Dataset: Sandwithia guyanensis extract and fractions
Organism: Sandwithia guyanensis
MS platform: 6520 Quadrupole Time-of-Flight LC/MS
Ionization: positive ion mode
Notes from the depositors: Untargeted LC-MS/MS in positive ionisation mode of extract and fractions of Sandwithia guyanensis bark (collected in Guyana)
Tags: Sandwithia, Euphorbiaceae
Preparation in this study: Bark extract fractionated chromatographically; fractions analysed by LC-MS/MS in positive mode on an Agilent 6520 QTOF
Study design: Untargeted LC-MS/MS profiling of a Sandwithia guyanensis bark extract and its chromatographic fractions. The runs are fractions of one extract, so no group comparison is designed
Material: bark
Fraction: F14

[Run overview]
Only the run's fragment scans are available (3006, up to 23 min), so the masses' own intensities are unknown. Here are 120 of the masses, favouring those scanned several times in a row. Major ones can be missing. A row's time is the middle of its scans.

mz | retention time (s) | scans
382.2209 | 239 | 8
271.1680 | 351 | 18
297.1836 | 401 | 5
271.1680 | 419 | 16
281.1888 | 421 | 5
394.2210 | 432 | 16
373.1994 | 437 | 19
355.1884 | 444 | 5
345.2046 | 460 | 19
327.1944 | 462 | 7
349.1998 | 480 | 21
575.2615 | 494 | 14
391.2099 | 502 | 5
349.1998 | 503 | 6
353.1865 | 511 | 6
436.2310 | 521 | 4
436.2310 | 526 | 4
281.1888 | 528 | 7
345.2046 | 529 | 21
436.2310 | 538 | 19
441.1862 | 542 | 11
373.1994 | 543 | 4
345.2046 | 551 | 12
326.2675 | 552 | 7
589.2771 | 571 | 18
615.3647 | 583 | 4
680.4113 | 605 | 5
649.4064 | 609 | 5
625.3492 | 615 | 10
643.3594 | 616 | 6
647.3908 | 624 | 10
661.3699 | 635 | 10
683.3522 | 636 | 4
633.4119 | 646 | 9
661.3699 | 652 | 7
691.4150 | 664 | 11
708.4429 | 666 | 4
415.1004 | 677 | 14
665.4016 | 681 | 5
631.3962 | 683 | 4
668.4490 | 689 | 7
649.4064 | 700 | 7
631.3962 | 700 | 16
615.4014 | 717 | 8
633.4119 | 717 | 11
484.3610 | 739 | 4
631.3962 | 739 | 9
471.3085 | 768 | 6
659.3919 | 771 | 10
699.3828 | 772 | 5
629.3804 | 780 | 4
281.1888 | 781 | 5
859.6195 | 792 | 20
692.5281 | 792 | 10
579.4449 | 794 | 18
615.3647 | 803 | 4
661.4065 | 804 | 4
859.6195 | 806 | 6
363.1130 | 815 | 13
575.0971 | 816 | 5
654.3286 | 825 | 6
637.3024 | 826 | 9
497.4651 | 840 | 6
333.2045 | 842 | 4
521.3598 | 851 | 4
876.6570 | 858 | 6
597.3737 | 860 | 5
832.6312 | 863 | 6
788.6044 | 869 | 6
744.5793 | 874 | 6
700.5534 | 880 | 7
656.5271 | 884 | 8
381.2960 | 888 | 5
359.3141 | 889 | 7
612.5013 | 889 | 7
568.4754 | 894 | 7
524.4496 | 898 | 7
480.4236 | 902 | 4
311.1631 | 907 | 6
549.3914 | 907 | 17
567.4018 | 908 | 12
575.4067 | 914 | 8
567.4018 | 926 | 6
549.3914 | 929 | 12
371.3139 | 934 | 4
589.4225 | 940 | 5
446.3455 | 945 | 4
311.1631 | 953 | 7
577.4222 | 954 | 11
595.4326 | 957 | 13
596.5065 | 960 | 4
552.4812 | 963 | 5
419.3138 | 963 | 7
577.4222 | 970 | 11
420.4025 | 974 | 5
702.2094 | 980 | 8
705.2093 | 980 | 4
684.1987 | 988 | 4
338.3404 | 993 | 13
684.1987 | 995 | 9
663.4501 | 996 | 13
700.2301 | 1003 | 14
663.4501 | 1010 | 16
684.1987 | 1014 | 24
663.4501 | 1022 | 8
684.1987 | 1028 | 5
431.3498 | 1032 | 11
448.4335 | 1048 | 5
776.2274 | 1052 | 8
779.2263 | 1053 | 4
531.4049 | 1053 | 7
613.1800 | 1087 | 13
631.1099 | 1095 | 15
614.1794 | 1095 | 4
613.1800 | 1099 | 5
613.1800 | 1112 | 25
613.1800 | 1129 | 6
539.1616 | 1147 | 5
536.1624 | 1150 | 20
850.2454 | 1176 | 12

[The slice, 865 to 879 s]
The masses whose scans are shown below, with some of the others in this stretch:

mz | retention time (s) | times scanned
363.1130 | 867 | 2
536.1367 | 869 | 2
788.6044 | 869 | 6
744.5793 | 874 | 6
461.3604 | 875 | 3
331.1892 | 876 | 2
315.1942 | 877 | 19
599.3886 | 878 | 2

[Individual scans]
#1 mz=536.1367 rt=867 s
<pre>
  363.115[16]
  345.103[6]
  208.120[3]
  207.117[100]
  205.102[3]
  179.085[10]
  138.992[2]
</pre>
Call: Not annotated.

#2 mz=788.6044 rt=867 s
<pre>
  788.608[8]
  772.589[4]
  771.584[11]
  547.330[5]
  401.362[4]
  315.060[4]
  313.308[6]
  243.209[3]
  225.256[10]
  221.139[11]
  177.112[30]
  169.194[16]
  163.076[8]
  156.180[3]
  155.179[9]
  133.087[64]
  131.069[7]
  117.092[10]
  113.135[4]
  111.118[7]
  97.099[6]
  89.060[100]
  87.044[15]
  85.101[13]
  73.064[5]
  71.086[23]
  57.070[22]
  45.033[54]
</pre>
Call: Tentatively CCCCCCCCCCCCCCCCOCCOCCOCCOCCOCCOCCOCCOCCOCCOCCOCCOCCO or a related isomer (C40H82O13, [M+NH4]+). (p = 0.52).
Peak formulas, by exact mass: 45.033 C2H5O+ | 57.070 C4H9+ | 71.086 C5H11+ | 85.101 C6H13+ | 87.044 C4H7O2+ | 89.060 C4H9O2+ | 117.092 C6H13O2+ | 131.069 C6H11O3+ | 133.087 C6H13O3+ | 155.179 C11H23+ | 163.076 C10H11O2+ | 169.194 C12H25+ | 177.112 C8H17O4+ | 221.139 C10H21O5+ | 771.584 C40H83O13+ loss of NH3 | 788.608 C40H86NO13+ precursor
Ranked candidates for C40H82O13 [M+NH4]+: CCCCCCCCCCCCCCCCOCCOCCOCCOCCOCCOCCOCCOCCOCCOCCOCCOCCO: 0.27 | other: 0.73

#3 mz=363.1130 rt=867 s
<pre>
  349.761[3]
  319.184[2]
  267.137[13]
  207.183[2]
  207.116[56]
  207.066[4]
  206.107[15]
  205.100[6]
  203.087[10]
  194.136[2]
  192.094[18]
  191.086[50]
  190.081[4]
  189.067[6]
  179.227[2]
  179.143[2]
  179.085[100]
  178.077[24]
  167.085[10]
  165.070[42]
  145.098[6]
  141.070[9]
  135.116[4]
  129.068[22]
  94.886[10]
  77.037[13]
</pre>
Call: Best ion formula, uncertain: C23H20ClO2+. (p = 0.55).
Peak formulas, by exact mass: 141.070 C11H9+ | 165.070 C13H9+ | 167.085 C13H11+ | 178.077 C14H10+• | 179.085 C14H11+ | 191.086 C15H11+ | 192.094 C15H12+• | 207.116 C16H15+

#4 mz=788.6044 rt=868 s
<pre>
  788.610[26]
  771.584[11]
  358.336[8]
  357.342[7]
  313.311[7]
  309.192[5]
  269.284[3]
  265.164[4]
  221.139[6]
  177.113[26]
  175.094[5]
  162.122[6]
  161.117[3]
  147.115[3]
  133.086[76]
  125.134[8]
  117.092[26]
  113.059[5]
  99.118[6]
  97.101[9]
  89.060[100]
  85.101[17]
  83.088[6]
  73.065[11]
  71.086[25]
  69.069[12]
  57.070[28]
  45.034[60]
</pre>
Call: Tentatively CCCCCCCCCCCCCCCCOCCOCCOCCOCCOCCOCCOCCOCCOCCOCCOCCOCCO or a related isomer (C40H82O13, [M+NH4]+). (p = 0.52).
Peak formulas, by exact mass: 45.034 C2H5O+ | 57.070 C4H9+ | 71.086 C5H11+ | 73.065 C4H9O+ | 85.101 C6H13+ | 89.060 C4H9O2+ | 97.101 C7H13+ | 99.118 C7H15+ | 113.059 C6H9O2+ | 117.092 C6H13O2+ | 133.086 C6H13O3+ | 177.113 C8H17O4+ | 221.139 C10H21O5+ | 309.192 C14H29O7+ | 313.311 C20H41O2+ | 771.584 C40H83O13+ loss of NH3 | 788.610 C40H86NO13+ precursor
Ranked candidates for C40H82O13 [M+NH4]+: CCCCCCCCCCCCCCCCOCCOCCOCCOCCOCCOCCOCCOCCOCCOCCOCCOCCO: 0.27 | other: 0.73

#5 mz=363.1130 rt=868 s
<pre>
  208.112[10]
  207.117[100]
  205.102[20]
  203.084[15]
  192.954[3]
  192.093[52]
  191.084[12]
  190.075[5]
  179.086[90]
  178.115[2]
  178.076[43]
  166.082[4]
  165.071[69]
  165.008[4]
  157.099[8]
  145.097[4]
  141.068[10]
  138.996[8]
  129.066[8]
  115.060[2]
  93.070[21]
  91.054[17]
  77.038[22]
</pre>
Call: Best ion formula, uncertain: C23H20ClO2+. (p = 0.55).
Peak formulas, by exact mass: 77.038 C6H5+ | 91.054 C7H7+ | 93.070 C7H9+ | 138.996 C7H4ClO+ | 165.071 C13H9+ | 179.086 C14H11+ | 192.093 C15H12+• | 207.117 C16H15+

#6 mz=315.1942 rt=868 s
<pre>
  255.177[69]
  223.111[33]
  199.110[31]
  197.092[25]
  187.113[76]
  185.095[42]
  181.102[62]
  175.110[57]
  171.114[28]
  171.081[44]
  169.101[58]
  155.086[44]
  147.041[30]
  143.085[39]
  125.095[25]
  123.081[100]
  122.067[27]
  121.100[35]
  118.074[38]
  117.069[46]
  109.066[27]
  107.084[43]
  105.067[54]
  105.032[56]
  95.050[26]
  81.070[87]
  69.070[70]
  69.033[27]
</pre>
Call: Composition C20H27O3+; not identified further.

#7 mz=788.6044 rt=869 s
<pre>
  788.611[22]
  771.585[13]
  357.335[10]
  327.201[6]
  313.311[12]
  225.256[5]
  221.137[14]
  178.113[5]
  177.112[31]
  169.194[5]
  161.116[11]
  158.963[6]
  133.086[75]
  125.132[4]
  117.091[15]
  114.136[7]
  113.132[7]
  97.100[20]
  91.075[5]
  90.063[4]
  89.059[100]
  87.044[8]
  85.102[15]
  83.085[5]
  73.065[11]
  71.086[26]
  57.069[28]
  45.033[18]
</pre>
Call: Tentatively CCCCCCCCCCCCCCCCOCCOCCOCCOCCOCCOCCOCCOCCOCCOCCOCCOCCO or a related isomer (C40H82O13, [M+NH4]+). (p = 0.51).
Peak formulas, by exact mass: 45.033 C2H5O+ | 57.069 C4H9+ | 71.086 C5H11+ | 73.065 C4H9O+ | 83.085 C6H11+ | 85.102 C6H13+ | 87.044 C4H7O2+ | 89.059 C4H9O2+ | 91.075 C4H11O2+ | 97.100 C7H13+ | 113.132 C8H17+ | 117.091 C6H13O2+ | 125.132 C9H17+ | 133.086 C6H13O3+ | 177.112 C8H17O4+ | 313.311 C20H41O2+ | 327.201 C14H31O8+ | 357.335 C22H45O3+ | 771.585 C40H83O13+ loss of NH3 | 788.611 C40H86NO13+ precursor
Ranked candidates for C40H82O13 [M+NH4]+: CCCCCCCCCCCCCCCCOCCOCCOCCOCCOCCOCCOCCOCCOCCOCCOCCOCCO: 0.38 | CCCCCCCCC(CCCCCC)COCCOCCOCCOCCOCCOCCOCCOCCOCCOCCOCCOCCO: 0.05 | CCCCCCCCCCCCC(CC)COCCOCCOCCOCCOCCOCCOCCOCCOCCOCCOCCOCCO: 0.04 | other: 0.53

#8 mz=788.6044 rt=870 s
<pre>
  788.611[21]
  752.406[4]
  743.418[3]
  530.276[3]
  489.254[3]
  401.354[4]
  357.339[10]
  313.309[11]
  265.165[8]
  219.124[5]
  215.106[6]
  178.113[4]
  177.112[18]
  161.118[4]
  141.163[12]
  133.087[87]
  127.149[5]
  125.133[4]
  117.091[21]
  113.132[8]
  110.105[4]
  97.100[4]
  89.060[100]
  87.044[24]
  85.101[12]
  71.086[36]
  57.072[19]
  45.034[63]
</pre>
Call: Tentatively CCCCCCCCCCCCCCCCOCCOCCOCCOCCOCCOCCOCCOCCOCCOCCOCCOCCO or a related isomer (C40H82O13, [M+NH4]+). (p = 0.52). Class: Organooxygen compounds.
Peak formulas, by exact mass: 45.034 C2H5O+ | 71.086 C5H11+ | 85.101 C6H13+ | 87.044 C4H7O2+ | 89.060 C4H9O2+ | 113.132 C8H17+ | 117.091 C6H13O2+ | 127.149 C9H19+ | 133.087 C6H13O3+ | 141.163 C10H21+ | 161.118 C8H17O3+ | 177.112 C8H17O4+ | 215.106 C14H15O2+ | 265.165 C12H25O6+ | 357.339 C25H43N+• | 788.611 C40H86NO13+ precursor
Ranked candidates for C40H82O13 [M+NH4]+: CCCCCCCCCCCCCCCCOCCOCCOCCOCCOCCOCCOCCOCCOCCOCCOCCOCCO: 0.27 | other: 0.73

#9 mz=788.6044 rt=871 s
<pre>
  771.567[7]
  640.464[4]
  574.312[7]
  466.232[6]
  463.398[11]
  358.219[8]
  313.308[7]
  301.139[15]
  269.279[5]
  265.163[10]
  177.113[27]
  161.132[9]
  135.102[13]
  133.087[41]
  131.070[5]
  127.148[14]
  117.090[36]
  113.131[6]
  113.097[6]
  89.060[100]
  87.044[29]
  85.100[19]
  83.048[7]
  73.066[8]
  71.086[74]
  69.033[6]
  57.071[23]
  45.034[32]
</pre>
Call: Tentatively CCCCCCCCCCCCCCCCOCCOCCOCCOCCOCCOCCOCCOCCOCCOCCOCCOCCO or a related isomer (C40H82O13, [M+NH4]+). (p = 0.52).
Peak formulas, by exact mass: 45.034 C2H5O+ | 57.071 C4H9+ | 69.033 C4H5O+ | 71.086 C5H11+ | 73.066 C4H9O+ | 83.048 C5H7O+ | 87.044 C4H7O2+ | 89.060 C4H9O2+ | 117.090 C6H13O2+ | 127.148 C9H19+ | 131.070 C6H11O3+ | 135.102 C6H15O3+ | 161.132 C12H17+ | 177.113 C8H17O4+ | 463.398 C26H55O6+
Ranked candidates for C40H82O13 [M+NH4]+: CCCCCCCCCCCCCCCCOCCOCCOCCOCCOCCOCCOCCOCCOCCOCCOCCOCCO: 0.27 | other: 0.73

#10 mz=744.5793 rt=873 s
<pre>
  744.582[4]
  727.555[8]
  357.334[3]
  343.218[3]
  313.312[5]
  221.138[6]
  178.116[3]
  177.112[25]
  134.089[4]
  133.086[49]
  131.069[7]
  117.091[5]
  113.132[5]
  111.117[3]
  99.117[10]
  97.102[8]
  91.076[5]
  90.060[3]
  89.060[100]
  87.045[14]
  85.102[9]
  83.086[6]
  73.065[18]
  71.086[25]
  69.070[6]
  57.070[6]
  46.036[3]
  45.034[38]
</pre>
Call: Ion C38H82NO12+, likely [M+NH4]+ of C38H78O12; structure open. (p = 0.96).
Peak formulas, by exact mass: 45.034 C2H5O+ | 57.070 C4H9+ | 69.070 C5H9+ | 71.086 C5H11+ | 73.065 C4H9O+ | 83.086 C6H11+ | 85.102 C6H13+ | 87.045 C4H7O2+ | 89.060 C4H9O2+ | 91.076 C4H11O2+ | 97.102 C7H13+ | 99.117 C7H15+ | 113.132 C8H17+ | 117.091 C6H13O2+ | 131.069 C6H11O3+ | 133.086 C6H13O3+ | 177.112 C8H17O4+ | 221.138 C10H21O5+ | 727.555 C38H79O12+ loss of NH3 | 744.582 C38H82NO12+ precursor
Ranked candidates for C38H78O12 [M+NH4]+: CCCCCCCCCCCCCCCCOCCOCCOCCOCCOCCOCCOCCOCCOCCOCCOCCO: 0.44 | other: 0.56

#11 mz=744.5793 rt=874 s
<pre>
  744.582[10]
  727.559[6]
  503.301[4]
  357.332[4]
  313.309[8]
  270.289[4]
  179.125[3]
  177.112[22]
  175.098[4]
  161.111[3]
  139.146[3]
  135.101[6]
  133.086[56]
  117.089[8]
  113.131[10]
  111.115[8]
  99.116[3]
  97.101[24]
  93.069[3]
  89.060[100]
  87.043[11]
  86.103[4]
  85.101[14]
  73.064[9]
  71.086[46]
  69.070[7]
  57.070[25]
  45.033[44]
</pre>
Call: Ion C38H82NO12+, likely [M+NH4]+ of C38H78O12; structure open. (p = 0.95). Class: Organooxygen compounds.
Peak formulas, by exact mass: 45.033 C2H5O+ | 57.070 C4H9+ | 69.070 C5H9+ | 71.086 C5H11+ | 73.064 C4H9O+ | 85.101 C6H13+ | 89.060 C4H9O2+ | 97.101 C7H13+ | 133.086 C6H13O3+ | 135.101 C6H15O3+ | 177.112 C8H17O4+ | 727.559 C38H79O12+ loss of NH3 | 744.582 C38H82NO12+ precursor
Ranked candidates for C38H78O12 [M+NH4]+: CCCCCCCCCCCCCCCCOCCOCCOCCOCCOCCOCCOCCOCCOCCOCCOCCO: 0.44 | other: 0.56

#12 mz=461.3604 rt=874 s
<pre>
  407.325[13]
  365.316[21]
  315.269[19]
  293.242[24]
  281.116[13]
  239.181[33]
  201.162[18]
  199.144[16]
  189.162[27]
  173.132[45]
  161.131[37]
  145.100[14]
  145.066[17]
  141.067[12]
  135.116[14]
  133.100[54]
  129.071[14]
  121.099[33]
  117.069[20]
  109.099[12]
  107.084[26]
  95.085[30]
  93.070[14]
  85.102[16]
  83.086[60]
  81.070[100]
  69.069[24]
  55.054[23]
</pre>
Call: Composition C29H49O4+; not identified further. (p = 0.99).
Peak formulas, by exact mass: 55.054 C4H7+ | 69.069 C5H9+ | 81.070 C6H9+ | 83.086 C6H11+ | 85.102 C6H13+ | 93.070 C7H9+ | 95.085 C7H11+ | 129.071 C10H9+ | 133.100 C10H13+ | 135.116 C10H15+ | 145.100 C11H13+ | 173.132 C13H17+ | 239.181 C18H23+ | 315.269 C22H35O+
Ranked candidates for C29H48O4 [M+H]+: Lexacalcitol, C=C1C(=CC=C2CCCC3(C)C2CCC3C(C)OCCCC(O)(CC)CC)CC(O)CC1O: 0.23 | Topsentisterol C3, COC1C=C2C3CCC(C(C)C=CC(C)C(C)C)C3(C)CCC2(O)C2(C)CCC(O)CC12O: 0.05 | CC(=CC(C)C1CCC2C3=CC(O)C4(O)CC(O)CCC4(C)C3(O)CCC21C)C(C)C(C)C: 0.04 | CC(=O)OC1CC2C3CCC(C(C)CCCC(C)C)C3(C)CCC2C2(C)CCC(=O)CC12O: 0.04 | other: 0.64

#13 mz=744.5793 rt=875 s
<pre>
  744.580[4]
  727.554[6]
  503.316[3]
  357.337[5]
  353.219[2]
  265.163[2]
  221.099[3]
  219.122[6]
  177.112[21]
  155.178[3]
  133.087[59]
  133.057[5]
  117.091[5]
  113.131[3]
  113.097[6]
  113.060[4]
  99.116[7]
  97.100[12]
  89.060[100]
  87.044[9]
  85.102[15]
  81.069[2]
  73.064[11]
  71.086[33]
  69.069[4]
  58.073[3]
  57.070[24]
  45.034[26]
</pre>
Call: Ion C38H82NO12+, likely [M+NH4]+ of C38H78O12; structure open. (p = 0.95).
Peak formulas, by exact mass: 45.034 C2H5O+ | 57.070 C4H9+ | 69.069 C5H9+ | 71.086 C5H11+ | 73.064 C4H9O+ | 85.102 C6H13+ | 87.044 C4H7O2+ | 89.060 C4H9O2+ | 97.100 C7H13+ | 113.097 C7H13O+ | 117.091 C6H13O2+ | 133.087 C6H13O3+ | 177.112 C8H17O4+ | 219.122 C10H19O5+ | 357.337 C22H45O3+ | 727.554 C38H79O12+ loss of NH3 | 744.580 C38H82NO12+ precursor
Ranked candidates for C38H78O12 [M+NH4]+: CCCCCCCCCCCCCCCCOCCOCCOCCOCCOCCOCCOCCOCCOCCOCCOCCO: 0.44 | other: 0.56

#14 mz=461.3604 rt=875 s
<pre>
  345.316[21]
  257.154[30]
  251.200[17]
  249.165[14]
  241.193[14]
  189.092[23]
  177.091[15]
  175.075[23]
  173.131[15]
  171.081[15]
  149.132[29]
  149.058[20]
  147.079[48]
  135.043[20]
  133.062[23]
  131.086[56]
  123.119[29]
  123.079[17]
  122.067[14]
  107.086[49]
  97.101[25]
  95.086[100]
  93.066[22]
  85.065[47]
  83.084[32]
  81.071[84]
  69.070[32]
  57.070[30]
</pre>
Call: Composition C29H49O4+; not identified further. (p = 0.96).
Peak formulas, by exact mass: 57.070 C4H9+ | 69.070 C5H9+ | 81.071 C6H9+ | 85.065 C5H9O+ | 95.086 C7H11+ | 97.101 C7H13+ | 107.086 C8H11+ | 131.086 C10H11+ | 135.043 C8H7O2+ | 149.132 C11H17+ | 171.081 C12H11O+ | 175.075 C11H11O2+ | 177.091 C11H13O2+ | 189.092 C12H13O2+ | 249.165 C19H21+ | 251.200 C16H27O2+ | 345.316 C24H41O+

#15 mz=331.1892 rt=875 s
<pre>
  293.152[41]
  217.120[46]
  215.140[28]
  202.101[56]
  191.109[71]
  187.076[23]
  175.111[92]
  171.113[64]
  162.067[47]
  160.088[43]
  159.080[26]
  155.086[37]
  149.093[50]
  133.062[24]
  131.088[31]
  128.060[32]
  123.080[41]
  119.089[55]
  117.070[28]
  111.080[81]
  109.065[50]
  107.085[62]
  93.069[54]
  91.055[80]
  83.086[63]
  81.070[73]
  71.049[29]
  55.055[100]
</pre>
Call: Composition C20H27O4+; not identified further. (p = 0.99).
Peak formulas, by exact mass: 55.055 C4H7+ | 71.049 C4H7O+ | 81.070 C6H9+ | 83.086 C6H11+ | 91.055 C7H7+ | 93.069 C7H9+ | 107.085 C8H11+ | 109.065 C7H9O+ | 111.080 C7H11O+ | 117.070 C9H9+ | 123.080 C8H11O+ | 155.086 C12H11+ | 159.080 C11H11O+ | 160.088 C11H12O+• | 162.067 C10H10O2+• | 175.111 C12H15O+ | 187.076 C12H11O2+

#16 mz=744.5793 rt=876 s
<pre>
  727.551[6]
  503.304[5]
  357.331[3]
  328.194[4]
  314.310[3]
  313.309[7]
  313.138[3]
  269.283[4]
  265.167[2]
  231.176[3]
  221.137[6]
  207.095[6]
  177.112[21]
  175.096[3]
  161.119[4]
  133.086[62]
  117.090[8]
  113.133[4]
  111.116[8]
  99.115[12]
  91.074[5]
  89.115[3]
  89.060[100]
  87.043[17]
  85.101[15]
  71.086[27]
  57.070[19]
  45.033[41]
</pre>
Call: Ion C38H82NO12+, likely [M+NH4]+ of C38H78O12; structure open. (p = 0.95).
Peak formulas, by exact mass: 45.033 C2H5O+ | 57.070 C4H9+ | 71.086 C5H11+ | 85.101 C6H13+ | 87.043 C4H7O2+ | 89.060 C4H9O2+ | 111.116 C8H15+ | 117.090 C6H13O2+ | 133.086 C6H13O3+ | 177.112 C8H17O4+ | 269.283 C18H37O+ | 503.304 C22H47O12+
Ranked candidates for C38H78O12 [M+NH4]+: CCCCCCCCCCCCCCCCOCCOCCOCCOCCOCCOCCOCCOCCOCCOCCOCCO: 0.44 | other: 0.56

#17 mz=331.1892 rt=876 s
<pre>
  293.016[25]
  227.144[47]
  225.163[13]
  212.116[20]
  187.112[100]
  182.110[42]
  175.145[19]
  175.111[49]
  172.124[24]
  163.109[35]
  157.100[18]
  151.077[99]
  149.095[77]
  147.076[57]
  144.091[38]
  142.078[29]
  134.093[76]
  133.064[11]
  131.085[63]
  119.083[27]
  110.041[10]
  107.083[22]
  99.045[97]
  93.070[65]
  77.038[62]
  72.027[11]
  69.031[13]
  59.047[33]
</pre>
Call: Composition C20H27O4+; not identified further. (p = 0.97).
Peak formulas, by exact mass: 77.038 C6H5+ | 93.070 C7H9+ | 99.045 C5H7O2+ | 131.085 C10H11+ | 133.064 C9H9O+ | 142.078 C11H10+• | 175.111 C12H15O+ | 182.110 C14H14+• | 187.112 C13H15O+ | 225.163 C17H21+ | 227.144 C16H19O+

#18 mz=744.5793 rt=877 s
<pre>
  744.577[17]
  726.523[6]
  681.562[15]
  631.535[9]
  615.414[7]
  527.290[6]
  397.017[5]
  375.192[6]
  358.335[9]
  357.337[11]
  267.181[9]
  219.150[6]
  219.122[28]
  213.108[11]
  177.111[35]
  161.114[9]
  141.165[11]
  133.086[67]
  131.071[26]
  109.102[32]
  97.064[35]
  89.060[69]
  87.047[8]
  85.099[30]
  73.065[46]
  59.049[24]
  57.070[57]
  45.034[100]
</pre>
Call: Ion C38H82NO12+, likely [M+NH4]+ of C38H78O12; structure open. (p = 0.74). Class: Organooxygen compounds.
Peak formulas, by exact mass: 45.034 C2H5O+ | 57.070 C4H9+ | 59.049 C3H7O+ | 73.065 C4H9O+ | 89.060 C4H9O2+ | 97.064 C6H9O+ | 109.102 C8H13+ | 131.071 C6H11O3+ | 133.086 C6H13O3+ | 219.122 C10H19O5+ | 267.181 C12H27O6+ | 357.337 C22H45O3+ | 744.577 C38H82NO12+ precursor
Ranked candidates for C38H78O12 [M+NH4]+: CCCCCCCCCCCCCCCCOCCOCCOCCOCCOCCOCCOCCOCCOCCOCCOCCO: 0.38 | CCCCCCOCCOCCOCCOCCOCCOCCCCCCOCCOCCOCCOCCOCCOCCCCCC: 0.09 | CCCCCCCCOCCOCCOCCOCCOCCOCCOCCOCCOCCOCCOCCOCCCCCCCC: 0.04 | other: 0.49

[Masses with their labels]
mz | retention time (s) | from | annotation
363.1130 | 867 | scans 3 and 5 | tentatively C23H20ClO2+
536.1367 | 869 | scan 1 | unassigned
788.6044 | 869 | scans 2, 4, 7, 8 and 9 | tentatively CCCCCCCCCCCCCCCCOCCOCCOCCOCCOCCOCCOCCOCCOCCOCCOCCOCCO or an isomer, C40H82O13 [M+NH4]+, usually a lab contaminant
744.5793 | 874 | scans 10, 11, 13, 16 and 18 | probably C38H78O12 [M+NH4]+, in a PEG-type series, so probably a contaminant
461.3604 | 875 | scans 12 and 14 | C29H49O4+
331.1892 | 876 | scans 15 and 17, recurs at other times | C20H27O4+ (perhaps background, or a peak's tail)
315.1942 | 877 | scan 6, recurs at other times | probably C20H27O3+ (perhaps background, or a peak's tail)
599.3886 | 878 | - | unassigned